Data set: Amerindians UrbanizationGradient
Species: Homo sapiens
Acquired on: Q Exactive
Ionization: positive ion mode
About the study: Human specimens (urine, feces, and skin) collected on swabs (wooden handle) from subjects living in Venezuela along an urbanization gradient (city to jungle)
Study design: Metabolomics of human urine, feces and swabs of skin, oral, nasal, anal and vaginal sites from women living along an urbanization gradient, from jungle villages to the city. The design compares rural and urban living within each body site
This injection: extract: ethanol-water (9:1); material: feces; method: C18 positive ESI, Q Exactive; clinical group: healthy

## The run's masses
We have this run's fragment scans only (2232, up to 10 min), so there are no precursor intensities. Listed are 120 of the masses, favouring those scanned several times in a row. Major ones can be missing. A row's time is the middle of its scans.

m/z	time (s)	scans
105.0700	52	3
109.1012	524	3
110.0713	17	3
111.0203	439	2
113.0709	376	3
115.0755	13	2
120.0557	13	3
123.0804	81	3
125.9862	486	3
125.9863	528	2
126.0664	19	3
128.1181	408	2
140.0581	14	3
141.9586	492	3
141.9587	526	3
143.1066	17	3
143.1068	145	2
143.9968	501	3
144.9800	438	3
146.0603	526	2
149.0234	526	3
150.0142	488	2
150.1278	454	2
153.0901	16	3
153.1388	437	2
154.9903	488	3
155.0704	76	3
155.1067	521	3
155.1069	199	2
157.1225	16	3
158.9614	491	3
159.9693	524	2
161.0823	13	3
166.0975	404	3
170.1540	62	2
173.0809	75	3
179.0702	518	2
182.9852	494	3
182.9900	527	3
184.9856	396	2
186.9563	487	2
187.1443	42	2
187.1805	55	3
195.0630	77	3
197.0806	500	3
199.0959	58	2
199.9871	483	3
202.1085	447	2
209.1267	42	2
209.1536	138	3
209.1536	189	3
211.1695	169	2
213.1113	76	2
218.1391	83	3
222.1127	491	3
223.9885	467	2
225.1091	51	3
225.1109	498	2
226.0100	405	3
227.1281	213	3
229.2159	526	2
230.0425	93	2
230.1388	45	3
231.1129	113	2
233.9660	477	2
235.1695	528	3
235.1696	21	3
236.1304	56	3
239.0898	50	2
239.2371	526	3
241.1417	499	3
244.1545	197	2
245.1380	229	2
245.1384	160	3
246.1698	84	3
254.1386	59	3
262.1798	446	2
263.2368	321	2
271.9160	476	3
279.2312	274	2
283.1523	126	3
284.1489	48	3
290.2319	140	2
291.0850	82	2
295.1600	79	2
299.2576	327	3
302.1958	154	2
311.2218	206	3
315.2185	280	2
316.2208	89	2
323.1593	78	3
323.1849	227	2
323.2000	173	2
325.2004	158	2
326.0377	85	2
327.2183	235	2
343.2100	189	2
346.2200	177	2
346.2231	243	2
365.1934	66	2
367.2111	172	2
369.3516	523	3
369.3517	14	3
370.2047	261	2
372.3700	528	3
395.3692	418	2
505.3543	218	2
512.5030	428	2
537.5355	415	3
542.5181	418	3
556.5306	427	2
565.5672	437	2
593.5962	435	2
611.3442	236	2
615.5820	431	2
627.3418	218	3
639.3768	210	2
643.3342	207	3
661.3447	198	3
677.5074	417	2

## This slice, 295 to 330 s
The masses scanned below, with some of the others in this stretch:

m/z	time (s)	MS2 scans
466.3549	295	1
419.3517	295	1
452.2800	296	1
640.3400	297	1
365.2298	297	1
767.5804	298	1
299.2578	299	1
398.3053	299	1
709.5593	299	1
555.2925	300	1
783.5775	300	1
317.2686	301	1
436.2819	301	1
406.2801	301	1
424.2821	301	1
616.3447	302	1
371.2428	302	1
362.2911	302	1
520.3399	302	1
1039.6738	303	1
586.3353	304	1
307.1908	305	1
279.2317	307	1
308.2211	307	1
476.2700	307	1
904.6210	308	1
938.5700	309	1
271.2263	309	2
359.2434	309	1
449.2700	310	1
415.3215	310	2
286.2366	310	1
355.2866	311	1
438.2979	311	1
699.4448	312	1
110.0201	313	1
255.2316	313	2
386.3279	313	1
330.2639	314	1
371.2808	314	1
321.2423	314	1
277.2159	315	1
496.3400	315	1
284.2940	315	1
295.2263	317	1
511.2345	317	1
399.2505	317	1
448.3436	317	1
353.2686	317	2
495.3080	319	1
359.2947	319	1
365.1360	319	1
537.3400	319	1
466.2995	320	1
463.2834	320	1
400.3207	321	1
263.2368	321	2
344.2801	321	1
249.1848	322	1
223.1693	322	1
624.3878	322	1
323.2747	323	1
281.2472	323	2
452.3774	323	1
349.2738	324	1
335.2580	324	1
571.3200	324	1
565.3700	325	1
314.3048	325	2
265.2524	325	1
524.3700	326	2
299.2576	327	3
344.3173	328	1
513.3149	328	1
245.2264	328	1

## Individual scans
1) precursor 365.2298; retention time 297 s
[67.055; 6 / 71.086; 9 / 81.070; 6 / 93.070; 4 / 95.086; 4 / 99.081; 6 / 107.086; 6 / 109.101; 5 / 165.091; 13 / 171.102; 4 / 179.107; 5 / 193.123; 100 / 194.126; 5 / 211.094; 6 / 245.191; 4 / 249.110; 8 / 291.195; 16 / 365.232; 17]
Ion formula probably C21H33O5+. This scan alone may not settle the call. (p = 0.68).
Assigned peaks: 67.055 C5H7+ | 71.086 C5H11+ | 81.070 C6H9+ | 93.070 C7H9+ | 99.081 C6H11O+ | 107.086 C8H11+ | 109.101 C8H13+ | 165.091 C10H13O2+ | 171.102 C9H15O3+ | 179.107 C11H15O2+ | 193.123 C12H17O2+ | 245.191 C17H25O+ | 291.195 C18H27O3+ loss of C3H6O2 | 365.232 precursor
Structure candidates for C21H32O5 [M+H]+, most likely first: 0.15 CC(C)=CCC(O)C1(O)C(O)=C(C(=O)CC(C)C)C(=O)C1CC=C(C)C | 0.08 CCC(C)C(=O)C1=C(O)C(O)(C(O)CC=C(C)C)C(CC=C(C)C)C1=O | 0.03 CC(C)=CCC1=C(O)C(O)(CCC(C)C)C(=O)C(C(=O)CC(C)C)=C1O | 0.74 other

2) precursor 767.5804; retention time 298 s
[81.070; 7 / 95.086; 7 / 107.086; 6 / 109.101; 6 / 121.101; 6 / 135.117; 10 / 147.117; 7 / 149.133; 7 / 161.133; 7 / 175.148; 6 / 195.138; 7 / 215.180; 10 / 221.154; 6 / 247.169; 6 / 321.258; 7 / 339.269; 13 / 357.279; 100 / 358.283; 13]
Tentatively CC(CCC(=O)OC1CCC2(C)C(CCC3C2CC(O)C2(C)C(C(C)CCC(=O)O)CCC32)C1)C1CCC2C3CCC4CC(O)CCC4(C)C3CC(O)C12C or a related isomer (C48H78O7, [M+H]+). (p = 0.51). Likely class: Steroids and steroid derivatives.
Assigned peaks: 81.070 C6H9+ | 95.086 C7H11+ | 107.086 C8H11+ | 109.101 C8H13+ | 135.117 C10H15+ | 147.117 C11H15+ | 149.133 C11H17+ | 161.133 C12H17+ | 175.148 C13H19+ | 195.138 C12H19O2+ | 215.180 C16H23+ | 221.154 C14H21O2+ | 247.169 C16H23O2+ | 321.258 C24H33+ | 339.269 C24H35O+ | 357.279 C24H37O2+

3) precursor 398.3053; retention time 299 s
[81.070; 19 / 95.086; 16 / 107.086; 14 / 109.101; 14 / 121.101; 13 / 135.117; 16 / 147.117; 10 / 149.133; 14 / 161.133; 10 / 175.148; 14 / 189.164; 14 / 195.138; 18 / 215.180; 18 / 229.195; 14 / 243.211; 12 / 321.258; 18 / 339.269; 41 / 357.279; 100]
Ion formula probably C26H40NO2+. (p = 0.65).
Assigned peaks: 81.070 C6H9+ | 95.086 C7H11+ | 107.086 C8H11+ | 109.101 C8H13+ | 135.117 C10H15+ | 147.117 C11H15+ | 149.133 C11H17+ | 161.133 C12H17+ | 175.148 C13H19+ | 189.164 C14H21+ | 195.138 C12H19O2+ | 215.180 C16H23+ | 229.195 C17H25+ | 243.211 C18H27+ | 321.258 C24H33+ loss of C2H7NO2 | 339.269 C24H35O+ loss of C2H5NO | 357.279 C24H37O2+ loss of C2H3N
Structure candidates for C26H43NO4 [M+H-2H2O]+, most likely first: 0.10 CC(=O)NC1CC2CC(O)CCC2(C)C2CCC3(C)C(C(C)CCC(=O)O)CCC3C12 | 0.07 CC(=O)NC1CCC2(C)C(C1)CC(O)C1C2CCC2(C)C(C(C)CCC(=O)O)CCC12 (in silico) | 0.83 other

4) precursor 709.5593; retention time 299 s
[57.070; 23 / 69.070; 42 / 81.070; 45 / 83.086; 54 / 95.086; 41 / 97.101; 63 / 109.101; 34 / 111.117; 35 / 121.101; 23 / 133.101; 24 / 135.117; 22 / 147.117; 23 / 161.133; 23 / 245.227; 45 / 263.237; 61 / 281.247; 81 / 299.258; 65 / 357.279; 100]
Ion formula probably C42H77O8+. This scan alone may not settle the call. (p = 0.75).
Assigned peaks: 57.070 C4H9+ | 69.070 C5H9+ | 81.070 C6H9+ | 83.086 C6H11+ | 95.086 C7H11+ | 97.101 C7H13+ | 109.101 C8H13+ | 111.117 C8H15+ | 133.101 C10H13+ | 135.117 C10H15+ | 147.117 C11H15+ | 161.133 C12H17+ | 245.227 C18H29+ | 263.237 C18H31O+ | 281.247 C18H33O2+ | 299.258 C18H35O3+ | 357.279 C24H37O2+

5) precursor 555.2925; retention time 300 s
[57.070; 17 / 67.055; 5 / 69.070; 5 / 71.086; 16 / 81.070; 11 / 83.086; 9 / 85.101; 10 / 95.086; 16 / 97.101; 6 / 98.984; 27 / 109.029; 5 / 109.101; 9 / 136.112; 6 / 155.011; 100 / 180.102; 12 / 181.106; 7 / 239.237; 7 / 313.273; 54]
Probably LPI 16:0, C25H49O12P, as [M+H-H2O]+. (p = 0.82).
Assigned peaks: 57.070 C4H9+ | 67.055 C5H7+ | 69.070 C5H9+ | 71.086 C5H11+ | 81.070 C6H9+ | 83.086 C6H11+ | 85.101 C6H13+ | 95.086 C7H11+ | 97.101 C7H13+ | 98.984 H4O4P+ | 109.029 C6H5O2+ | 109.101 C8H13+ | 155.011 C3H8O5P+ | 239.237 C16H31O+ | 313.273 C19H37O3+

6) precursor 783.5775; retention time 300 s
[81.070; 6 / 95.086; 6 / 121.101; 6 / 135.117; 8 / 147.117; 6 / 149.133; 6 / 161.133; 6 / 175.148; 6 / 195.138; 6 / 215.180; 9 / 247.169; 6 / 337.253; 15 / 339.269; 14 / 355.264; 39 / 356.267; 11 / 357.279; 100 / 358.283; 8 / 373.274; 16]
Ion formula probably C48H79O8+. (p = 0.58).
Assigned peaks: 81.070 C6H9+ | 95.086 C7H11+ | 135.117 C10H15+ | 147.117 C11H15+ | 149.133 C11H17+ | 161.133 C12H17+ | 175.148 C13H19+ | 195.138 C12H19O2+ | 215.180 C16H23+ | 247.169 C16H23O2+ | 337.253 C24H33O+ | 339.269 C24H35O+ | 355.264 C24H35O2+ | 357.279 C24H37O2+ | 373.274 C24H37O3+
Structure candidates for C48H78O8 [M+H]+, most likely first: 0.08 CC(CCC(=O)O)C1CCC2C3C(O)CC4CC(OC(=O)CCC(C)C5CCC6C7C(O)CC8CC(O)CCC8(C)C7CC(O)C56C)CCC4(C)C3CCC12C | 0.03 CC(CCC(=O)OC1CCC2(C)C(C1)CC(O)C1C2CC(O)C2(C)C(C(C)CCC(=O)O)CCC12)C1CCC2C3CCC4CC(O)CCC4(C)C3CC(O)C12C | 0.89 other

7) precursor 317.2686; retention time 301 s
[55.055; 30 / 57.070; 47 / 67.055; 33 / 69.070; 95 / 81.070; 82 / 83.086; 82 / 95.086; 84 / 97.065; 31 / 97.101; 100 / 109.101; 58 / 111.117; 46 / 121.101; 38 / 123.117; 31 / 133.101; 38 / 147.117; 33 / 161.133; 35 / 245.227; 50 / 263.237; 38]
Likely 9,10-Dihydroxystearic acid, CCCCCCCCC(O)C(O)CCCCCCCC(=O)O or a close isomer (C18H36O4, [M+H]+). (p = 0.83). Likely class: Fatty Acyls.
Assigned peaks: 55.055 C4H7+ | 57.070 C4H9+ | 67.055 C5H7+ | 69.070 C5H9+ | 81.070 C6H9+ | 83.086 C6H11+ | 95.086 C7H11+ | 97.065 C6H9O+ | 97.101 C7H13+ | 109.101 C8H13+ | 111.117 C8H15+ | 123.117 C9H15+ | 133.101 C10H13+ | 147.117 C11H15+ | 161.133 C12H17+ | 245.227 C18H29+ | 263.237 C18H31O+ loss of 3 H2O

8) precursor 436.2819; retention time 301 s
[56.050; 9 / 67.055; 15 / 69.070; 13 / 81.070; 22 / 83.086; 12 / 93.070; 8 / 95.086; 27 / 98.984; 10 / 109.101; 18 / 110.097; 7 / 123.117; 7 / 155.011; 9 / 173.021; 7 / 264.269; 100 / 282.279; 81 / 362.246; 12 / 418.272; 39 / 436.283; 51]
Probably LPE O-16:2, C21H42NO6P, as [M+H]+. (p = 0.75).
Assigned peaks: 56.050 C3H6N+ | 67.055 C5H7+ | 69.070 C5H9+ | 81.070 C6H9+ | 83.086 C6H11+ | 93.070 C7H9+ | 95.086 C7H11+ | 98.984 H4O4P+ | 109.101 C8H13+ | 110.097 C7H12N+ | 123.117 C9H15+ | 155.011 C3H8O5P+ | 173.021 C3H10O6P+ | 264.269 C18H34N+ | 282.279 C18H36NO+ | 362.246 C18H37NO4P+ loss of C3H6O2 | 418.272 C21H41NO5P+ loss of H2O | 436.283 precursor

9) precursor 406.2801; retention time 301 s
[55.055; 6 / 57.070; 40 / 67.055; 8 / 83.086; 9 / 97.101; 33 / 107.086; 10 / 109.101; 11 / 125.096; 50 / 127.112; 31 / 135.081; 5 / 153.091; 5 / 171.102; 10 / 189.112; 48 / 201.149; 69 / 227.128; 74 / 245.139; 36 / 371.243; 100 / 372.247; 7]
Ion formula probably C20H40NO7+.
Assigned peaks: 55.055 C4H7+ | 57.070 C4H9+ | 67.055 C5H7+ | 83.086 C6H11+ | 97.101 C7H13+ | 107.086 C8H11+ | 109.101 C8H13+ | 125.096 C8H13O+ | 127.112 C8H15O+ | 135.081 C9H11O+ | 153.091 C9H13O2+ | 171.102 C9H15O3+ | 189.112 C9H17O4+ | 201.149 C11H21O3+ | 245.139 C12H21O5+ | 371.243 C20H35O6+ loss of H2O + NH3

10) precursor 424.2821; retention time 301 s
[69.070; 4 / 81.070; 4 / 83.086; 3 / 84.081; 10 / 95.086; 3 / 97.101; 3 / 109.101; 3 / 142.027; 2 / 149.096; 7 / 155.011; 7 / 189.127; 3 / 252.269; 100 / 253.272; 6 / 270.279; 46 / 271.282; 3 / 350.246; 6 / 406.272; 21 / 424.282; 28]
Probably LPE O-15:1, C20H42NO6P, as [M+H]+. (p = 0.71).
Assigned peaks: 84.081 C5H10N+ | 149.096 C10H13O+ | 155.011 C3H8O5P+ | 252.269 C17H34N+ | 270.279 C17H36NO+ | 350.246 C17H37NO4P+ loss of C3H6O2 | 406.272 C20H41NO5P+ loss of H2O | 424.282 precursor

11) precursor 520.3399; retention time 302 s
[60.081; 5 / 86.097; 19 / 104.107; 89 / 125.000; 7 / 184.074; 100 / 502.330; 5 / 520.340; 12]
Lipid: LPC 18:2 (C26H50NO7P, [M+H]+). Double-bond position and branching are not determined.
Assigned peaks: 60.081 C3H10N+ | 86.097 C5H12N+ | 104.107 C5H14NO+ | 125.000 C2H6O4P+ | 184.074 C5H15NO4P+ | 502.330 C26H49NO6P+ loss of H2O | 520.340 precursor

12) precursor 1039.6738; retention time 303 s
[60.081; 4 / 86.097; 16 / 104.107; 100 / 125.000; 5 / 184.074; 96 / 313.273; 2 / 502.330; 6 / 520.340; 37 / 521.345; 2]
Comes out with scan 11, and the two masses fit one molecule, C26H50NO7P, as [M+H]+ there and [2M+H]+ here. That would make the ion C52H101N2O14P2+.
Assigned peaks: 60.081 C3H10N+ | 86.097 C5H12N+ | 104.107 C5H14NO+ | 125.000 C2H6O4P+ | 184.074 C5H15NO4P+

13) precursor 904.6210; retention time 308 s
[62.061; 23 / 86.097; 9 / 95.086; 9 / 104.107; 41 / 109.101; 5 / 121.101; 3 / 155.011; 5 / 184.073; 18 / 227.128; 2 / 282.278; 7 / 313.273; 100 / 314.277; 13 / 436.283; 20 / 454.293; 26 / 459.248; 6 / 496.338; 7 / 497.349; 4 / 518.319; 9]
By mass alone: 109.101 C8H13+, 104.107 C5H14NO+, 95.086 C7H11+, 86.097 C5H12N+, 62.061 C2H8NO+. Often a marker: 104.107 (choline); isomers are possible.

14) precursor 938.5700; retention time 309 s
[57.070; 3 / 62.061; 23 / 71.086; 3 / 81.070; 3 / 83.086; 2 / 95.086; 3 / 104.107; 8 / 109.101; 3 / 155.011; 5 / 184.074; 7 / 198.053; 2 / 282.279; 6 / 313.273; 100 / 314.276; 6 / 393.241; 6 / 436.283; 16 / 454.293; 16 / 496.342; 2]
By mass alone: 104.107 C5H14NO+, 62.061 C2H8NO+.

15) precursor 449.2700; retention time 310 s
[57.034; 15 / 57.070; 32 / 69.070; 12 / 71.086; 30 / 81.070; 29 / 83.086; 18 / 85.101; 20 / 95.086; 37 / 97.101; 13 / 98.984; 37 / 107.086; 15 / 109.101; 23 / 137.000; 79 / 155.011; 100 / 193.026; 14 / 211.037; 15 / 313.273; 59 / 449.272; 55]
By mass alone: 109.101 C8H13+, 107.086 C8H11+, 97.101 C7H13+, 95.086 C7H11+, 85.101 C6H13+, 83.086 C6H11+, 81.070 C6H9+, 71.086 C5H11+, 69.070 C5H9+, 57.070 C4H9+, 57.034 C3H5O+.

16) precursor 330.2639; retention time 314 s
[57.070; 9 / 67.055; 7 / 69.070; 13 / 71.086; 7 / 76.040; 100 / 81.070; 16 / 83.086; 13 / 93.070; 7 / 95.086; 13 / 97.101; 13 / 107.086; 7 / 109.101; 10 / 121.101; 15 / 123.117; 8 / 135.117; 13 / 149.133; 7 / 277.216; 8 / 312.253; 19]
Putatively 3-hydroxyhexadecanoyl glycine (C18H35NO4, [M+H]+): C(CCCCCCCCCC)CCC(O)CC(=O)NCC(=O)O Chain isomers are possible. Compound class: Carboxylic acids and derivatives.
Assigned peaks: 57.070 C4H9+ | 67.055 C5H7+ | 69.070 C5H9+ | 71.086 C5H11+ | 76.040 C2H6NO2+ | 81.070 C6H9+ | 83.086 C6H11+ | 93.070 C7H9+ | 95.086 C7H11+ | 97.101 C7H13+ | 107.086 C8H11+ | 109.101 C8H13+ | 123.117 C9H15+ | 135.117 C10H15+ | 149.133 C11H17+ | 312.253 C18H34NO3+ loss of H2O

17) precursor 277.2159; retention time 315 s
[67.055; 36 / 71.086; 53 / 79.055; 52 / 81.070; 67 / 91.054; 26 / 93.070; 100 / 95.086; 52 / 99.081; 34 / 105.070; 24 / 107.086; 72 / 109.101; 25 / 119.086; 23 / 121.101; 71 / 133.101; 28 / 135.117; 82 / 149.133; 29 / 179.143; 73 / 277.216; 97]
Ion formula C18H29O2+; adduct and structure open. (p = 1.00).
Assigned peaks: 67.055 C5H7+ | 71.086 C5H11+ | 79.055 C6H7+ | 81.070 C6H9+ | 91.054 C7H7+ | 93.070 C7H9+ | 95.086 C7H11+ | 99.081 C6H11O+ | 105.070 C8H9+ | 107.086 C8H11+ | 109.101 C8H13+ | 119.086 C9H11+ | 133.101 C10H13+ | 135.117 C10H15+ | 149.133 C11H17+ | 179.143 C12H19O+ loss of C6H10O | 277.216 precursor

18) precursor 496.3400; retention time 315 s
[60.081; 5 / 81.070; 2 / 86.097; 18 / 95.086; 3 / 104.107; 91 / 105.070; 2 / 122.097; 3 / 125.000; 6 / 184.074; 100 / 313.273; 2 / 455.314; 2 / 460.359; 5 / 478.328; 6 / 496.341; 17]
Level 3: LPC 16:0 | C24H50NO7P | [M+H]+.
Assigned peaks: 60.081 C3H10N+ | 86.097 C5H12N+ | 104.107 C5H14NO+ | 125.000 C2H6O4P+ | 184.074 C5H15NO4P+ | 478.328 C24H49NO6P+ loss of H2O | 496.341 precursor

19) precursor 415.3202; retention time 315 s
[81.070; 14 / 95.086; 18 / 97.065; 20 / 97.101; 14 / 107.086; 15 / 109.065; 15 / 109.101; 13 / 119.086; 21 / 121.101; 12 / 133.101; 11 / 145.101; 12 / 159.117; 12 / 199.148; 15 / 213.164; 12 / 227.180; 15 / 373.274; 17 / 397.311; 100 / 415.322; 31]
Ion formula C27H43O3+; adduct and structure open. (p = 1.00). Likely class: Steroids and steroid derivatives.
Assigned peaks: 81.070 C6H9+ | 95.086 C7H11+ | 97.065 C6H9O+ | 97.101 C7H13+ | 107.086 C8H11+ | 109.065 C7H9O+ | 109.101 C8H13+ | 119.086 C9H11+ | 133.101 C10H13+ | 145.101 C11H13+ | 159.117 C12H15+ | 199.148 C15H19+ | 213.164 C16H21+ | 227.180 C17H23+ | 373.274 C24H37O3+ loss of C3H6 | 397.311 C27H41O2+ loss of H2O | 415.322 precursor

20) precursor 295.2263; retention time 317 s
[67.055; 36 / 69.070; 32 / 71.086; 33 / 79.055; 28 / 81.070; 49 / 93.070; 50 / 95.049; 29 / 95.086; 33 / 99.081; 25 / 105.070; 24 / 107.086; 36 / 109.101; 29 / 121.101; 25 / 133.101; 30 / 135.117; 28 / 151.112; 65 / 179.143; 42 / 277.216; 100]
Ion formula C18H31O3+; adduct and structure open. (p = 1.00). Likely class: Fatty Acyls.
Assigned peaks: 67.055 C5H7+ | 69.070 C5H9+ | 71.086 C5H11+ | 79.055 C6H7+ | 81.070 C6H9+ | 93.070 C7H9+ | 95.049 C6H7O+ | 95.086 C7H11+ | 99.081 C6H11O+ | 105.070 C8H9+ | 107.086 C8H11+ | 109.101 C8H13+ | 133.101 C10H13+ | 135.117 C10H15+ | 151.112 C10H15O+ | 179.143 C12H19O+ | 277.216 C18H29O2+ loss of H2O

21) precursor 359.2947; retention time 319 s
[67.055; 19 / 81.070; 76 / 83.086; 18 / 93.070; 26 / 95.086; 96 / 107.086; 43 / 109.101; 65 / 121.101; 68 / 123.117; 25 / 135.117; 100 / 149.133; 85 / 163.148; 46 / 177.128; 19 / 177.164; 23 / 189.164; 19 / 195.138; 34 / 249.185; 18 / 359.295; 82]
Ion formula C24H39O2+; adduct and structure open. (p = 1.00). Likely class: Steroids and steroid derivatives.
Assigned peaks: 67.055 C5H7+ | 81.070 C6H9+ | 83.086 C6H11+ | 93.070 C7H9+ | 95.086 C7H11+ | 107.086 C8H11+ | 109.101 C8H13+ | 123.117 C9H15+ | 135.117 C10H15+ | 149.133 C11H17+ | 163.148 C12H19+ | 177.128 C12H17O+ | 177.164 C13H21+ | 189.164 C14H21+ | 195.138 C12H19O2+ | 249.185 C16H25O2+ | 359.295 precursor

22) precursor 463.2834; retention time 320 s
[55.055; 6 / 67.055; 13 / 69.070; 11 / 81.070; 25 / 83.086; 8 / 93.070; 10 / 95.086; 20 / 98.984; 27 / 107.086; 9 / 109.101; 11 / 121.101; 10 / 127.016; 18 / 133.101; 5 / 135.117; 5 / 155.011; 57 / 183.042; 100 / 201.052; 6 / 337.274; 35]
Tentatively CCCCCC=CCC=CCCCCCCCC(=O)OCC(O)COP(=O)(O)OCC or a related isomer (C23H43O7P, [M+H]+). (p = 0.60). Likely class: Glycerophospholipids.
Assigned peaks: 55.055 C4H7+ | 67.055 C5H7+ | 69.070 C5H9+ | 81.070 C6H9+ | 83.086 C6H11+ | 93.070 C7H9+ | 95.086 C7H11+ | 98.984 H4O4P+ | 107.086 C8H11+ | 109.101 C8H13+ | 127.016 C2H8O4P+ | 133.101 C10H13+ | 135.117 C10H15+ | 155.011 C3H8O5P+ | 183.042 C5H12O5P+ | 201.052 C5H14O6P+ | 337.274 C21H37O3+

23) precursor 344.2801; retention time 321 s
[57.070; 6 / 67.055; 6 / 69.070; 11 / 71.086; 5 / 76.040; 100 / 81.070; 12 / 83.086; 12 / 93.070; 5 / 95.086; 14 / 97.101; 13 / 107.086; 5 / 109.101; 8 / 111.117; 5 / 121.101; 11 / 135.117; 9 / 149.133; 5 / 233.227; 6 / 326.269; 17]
Ion formula C19H38NO4+; adduct and structure open. (p = 1.00). Likely class: Carboxylic acids and derivatives.
Assigned peaks: 57.070 C4H9+ | 67.055 C5H7+ | 69.070 C5H9+ | 71.086 C5H11+ | 76.040 C2H6NO2+ | 81.070 C6H9+ | 83.086 C6H11+ | 93.070 C7H9+ | 95.086 C7H11+ | 97.101 C7H13+ | 107.086 C8H11+ | 109.101 C8H13+ | 111.117 C8H15+ | 135.117 C10H15+ | 149.133 C11H17+ | 233.227 C17H29+ | 326.269 C19H36NO3+ loss of H2O

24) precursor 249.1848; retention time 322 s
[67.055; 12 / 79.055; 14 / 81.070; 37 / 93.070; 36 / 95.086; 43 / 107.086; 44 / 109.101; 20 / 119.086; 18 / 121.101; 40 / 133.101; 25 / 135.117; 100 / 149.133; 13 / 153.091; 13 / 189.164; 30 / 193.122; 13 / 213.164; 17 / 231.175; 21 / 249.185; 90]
Ion formula C16H25O2+; adduct and structure open. (p = 1.00).
Assigned peaks: 67.055 C5H7+ | 79.055 C6H7+ | 81.070 C6H9+ | 93.070 C7H9+ | 95.086 C7H11+ | 107.086 C8H11+ | 109.101 C8H13+ | 119.086 C9H11+ | 133.101 C10H13+ | 135.117 C10H15+ | 149.133 C11H17+ | 153.091 C9H13O2+ loss of C7H12 | 189.164 C14H21+ loss of C2H4O2 | 193.122 C12H17O2+ loss of C4H8 | 213.164 C16H21+ loss of 2 H2O | 231.175 C16H23O+ loss of H2O | 249.185 precursor

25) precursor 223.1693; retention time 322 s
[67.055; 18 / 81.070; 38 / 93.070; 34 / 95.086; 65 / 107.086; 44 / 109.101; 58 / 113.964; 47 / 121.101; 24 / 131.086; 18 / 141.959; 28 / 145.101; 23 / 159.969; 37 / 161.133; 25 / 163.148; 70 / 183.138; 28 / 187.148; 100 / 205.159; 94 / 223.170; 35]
Ion formula C14H23O2+; adduct and structure open. (p = 1.00).
Assigned peaks: 67.055 C5H7+ | 81.070 C6H9+ | 93.070 C7H9+ | 95.086 C7H11+ | 107.086 C8H11+ | 109.101 C8H13+ | 145.101 C11H13+ | 161.133 C12H17+ loss of C2H6O2 | 163.148 C12H19+ loss of C2H4O2 | 183.138 C11H19O2+ loss of C3H4 | 187.148 C14H19+ loss of 2 H2O | 205.159 C14H21O+ loss of H2O | 223.170 precursor

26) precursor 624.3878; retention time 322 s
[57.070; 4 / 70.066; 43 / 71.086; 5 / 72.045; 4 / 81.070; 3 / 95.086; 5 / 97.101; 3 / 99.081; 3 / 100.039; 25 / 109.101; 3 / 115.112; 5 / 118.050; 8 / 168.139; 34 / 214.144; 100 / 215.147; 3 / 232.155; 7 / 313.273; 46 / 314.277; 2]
By mass alone: 118.050 C4H8NO3+, 100.039 C4H6NO2+, 71.086 C5H11+, 70.066 C4H8N+. Often a marker: 70.066 (proline immonium); isomers are possible. Candidate ion formulas, none certain: C30H59NO10P+, score 0.44; C37H54NO7+, score 0.14.

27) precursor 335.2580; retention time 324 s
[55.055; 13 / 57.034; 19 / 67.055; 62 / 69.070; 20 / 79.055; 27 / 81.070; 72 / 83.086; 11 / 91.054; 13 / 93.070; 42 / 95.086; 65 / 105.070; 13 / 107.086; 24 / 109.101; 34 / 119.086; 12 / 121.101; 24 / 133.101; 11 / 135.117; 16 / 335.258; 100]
Tentatively the lipid MG 18:3 (C21H36O4, [M+H-H2O]+). (p = 0.59).
Assigned peaks: 55.055 C4H7+ | 57.034 C3H5O+ | 67.055 C5H7+ | 69.070 C5H9+ | 79.055 C6H7+ | 81.070 C6H9+ | 83.086 C6H11+ | 91.054 C7H7+ | 93.070 C7H9+ | 95.086 C7H11+ | 105.070 C8H9+ | 107.086 C8H11+ | 109.101 C8H13+ | 119.086 C9H11+ | 133.101 C10H13+ | 135.117 C10H15+ | 335.258 precursor

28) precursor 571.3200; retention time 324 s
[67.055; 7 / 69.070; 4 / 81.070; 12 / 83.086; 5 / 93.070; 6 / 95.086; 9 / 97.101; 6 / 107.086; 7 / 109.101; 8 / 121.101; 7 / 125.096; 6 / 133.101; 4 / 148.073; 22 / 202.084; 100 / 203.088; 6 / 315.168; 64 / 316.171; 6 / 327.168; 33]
By mass alone: 109.101 C8H13+, 107.086 C8H11+, 97.101 C7H13+, 95.086 C7H11+, 93.070 C7H9+, 81.070 C6H9+, 67.055 C5H7+.

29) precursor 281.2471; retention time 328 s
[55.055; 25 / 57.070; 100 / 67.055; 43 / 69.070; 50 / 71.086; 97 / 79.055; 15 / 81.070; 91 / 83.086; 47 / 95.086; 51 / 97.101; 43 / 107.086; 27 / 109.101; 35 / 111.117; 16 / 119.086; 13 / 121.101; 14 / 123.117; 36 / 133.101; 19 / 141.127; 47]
Ion formula C18H33O2+; adduct and structure open. (p = 1.00). Likely class: Fatty Acyls.
Assigned peaks: 55.055 C4H7+ | 57.070 C4H9+ | 67.055 C5H7+ | 69.070 C5H9+ | 71.086 C5H11+ | 79.055 C6H7+ | 81.070 C6H9+ | 83.086 C6H11+ | 95.086 C7H11+ | 97.101 C7H13+ | 107.086 C8H11+ | 109.101 C8H13+ | 111.117 C8H15+ | 119.086 C9H11+ | 123.117 C9H15+ | 133.101 C10H13+ | 141.127 C9H17O+

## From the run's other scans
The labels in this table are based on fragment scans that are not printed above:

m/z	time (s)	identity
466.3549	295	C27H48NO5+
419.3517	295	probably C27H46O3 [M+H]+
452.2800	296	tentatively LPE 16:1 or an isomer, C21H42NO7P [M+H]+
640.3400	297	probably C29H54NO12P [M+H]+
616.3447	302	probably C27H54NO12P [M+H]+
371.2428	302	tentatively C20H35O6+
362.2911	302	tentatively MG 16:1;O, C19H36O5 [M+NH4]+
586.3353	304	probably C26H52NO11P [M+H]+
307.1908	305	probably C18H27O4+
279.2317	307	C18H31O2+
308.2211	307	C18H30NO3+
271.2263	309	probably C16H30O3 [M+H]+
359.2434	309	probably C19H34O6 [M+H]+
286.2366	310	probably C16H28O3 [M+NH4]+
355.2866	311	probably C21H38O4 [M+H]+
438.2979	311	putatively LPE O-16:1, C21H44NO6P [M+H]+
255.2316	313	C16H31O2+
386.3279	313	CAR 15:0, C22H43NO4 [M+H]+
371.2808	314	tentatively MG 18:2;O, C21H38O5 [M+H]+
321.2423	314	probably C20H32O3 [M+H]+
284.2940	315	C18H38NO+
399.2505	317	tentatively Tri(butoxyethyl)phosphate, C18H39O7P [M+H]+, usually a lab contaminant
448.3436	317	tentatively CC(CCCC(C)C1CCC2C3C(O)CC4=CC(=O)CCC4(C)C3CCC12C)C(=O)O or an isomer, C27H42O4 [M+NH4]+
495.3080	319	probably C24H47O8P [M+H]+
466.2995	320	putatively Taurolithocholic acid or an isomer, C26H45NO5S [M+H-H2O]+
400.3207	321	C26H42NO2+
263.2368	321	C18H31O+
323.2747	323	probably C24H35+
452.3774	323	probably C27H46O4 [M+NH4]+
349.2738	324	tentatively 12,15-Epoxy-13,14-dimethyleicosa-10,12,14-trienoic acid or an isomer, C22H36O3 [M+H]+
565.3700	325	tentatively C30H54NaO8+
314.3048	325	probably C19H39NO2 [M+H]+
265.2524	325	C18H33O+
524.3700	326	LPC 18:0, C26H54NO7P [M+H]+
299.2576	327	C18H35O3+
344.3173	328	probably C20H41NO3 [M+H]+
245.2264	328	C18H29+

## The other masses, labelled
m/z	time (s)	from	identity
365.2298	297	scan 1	tentatively C21H33O5+
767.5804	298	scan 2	tentatively CC(CCC(=O)OC1CCC2(C)C(CCC3C2CC(O)C2(C)C(C(C)CCC(=O)O)CCC32)C1)C1CCC2C3CCC4CC(O)CCC4(C)C3CC(O)C12C or an isomer, C48H78O7 [M+H]+
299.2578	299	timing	probably [M+H-H2O]+ of the molecule that gives 317.2686 (likely 9,10-Dihydroxystearic acid or an isomer)
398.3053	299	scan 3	tentatively C26H40NO2+
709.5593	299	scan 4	tentatively C42H77O8+
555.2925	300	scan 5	likely LPI 16:0, C25H49O12P [M+H-H2O]+
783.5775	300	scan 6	tentatively C48H79O8+
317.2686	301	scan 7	likely 9,10-Dihydroxystearic acid or an isomer, C18H36O4 [M+H]+
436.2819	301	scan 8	likely LPE O-16:2, C21H42NO6P [M+H]+
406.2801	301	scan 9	tentatively C20H40NO7+
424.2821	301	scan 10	likely LPE O-15:1, C20H42NO6P [M+H]+
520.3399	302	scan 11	LPC 18:2, C26H50NO7P [M+H]+
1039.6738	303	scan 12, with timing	probably [2M+H]+ of the molecule that gives 520.3399 (LPC 18:2)
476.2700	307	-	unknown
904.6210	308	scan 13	unknown
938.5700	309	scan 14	unknown
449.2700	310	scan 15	unknown
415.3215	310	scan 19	C27H43O3+
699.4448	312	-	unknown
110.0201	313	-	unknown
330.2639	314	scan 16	putatively 3-hydroxyhexadecanoyl glycine or an isomer, C18H35NO4 [M+H]+
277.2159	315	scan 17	C18H29O2+
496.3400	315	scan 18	LPC 16:0, C24H50NO7P [M+H]+
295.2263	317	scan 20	C18H31O3+
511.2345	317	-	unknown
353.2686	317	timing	probably [M+H-H2O]+ of the molecule that gives 371.2808 (tentatively MG 18:2;O)
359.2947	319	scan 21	C24H39O2+
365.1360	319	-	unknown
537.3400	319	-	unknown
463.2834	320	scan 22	tentatively CCCCCC=CCC=CCCCCCCCC(=O)OCC(O)COP(=O)(O)OCC or an isomer, C23H43O7P [M+H]+
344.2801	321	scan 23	C19H38NO4+
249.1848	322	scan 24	C16H25O2+
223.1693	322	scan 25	C14H23O2+
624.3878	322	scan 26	unknown
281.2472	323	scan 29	C18H33O2+
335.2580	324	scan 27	tentatively MG 18:3, C21H36O4 [M+H-H2O]+
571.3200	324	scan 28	unknown
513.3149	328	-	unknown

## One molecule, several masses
- At 301 s, 2 masses probably come from one molecule, likely 9,10-Dihydroxystearic acid or an isomer (C18H36O4): 317.2686 [M+H]+ and 299.2578 [M+H-H2O]+.
- At 302 s, 2 masses probably come from one molecule, LPC 18:2 (C26H50NO7P): 520.3399 [M+H]+ and 1039.6738 [2M+H]+.
- At 314 s, 2 masses probably come from one molecule, tentatively MG 18:2;O (C21H38O5): 371.2808 [M+H]+ and 353.2686 [M+H-H2O]+.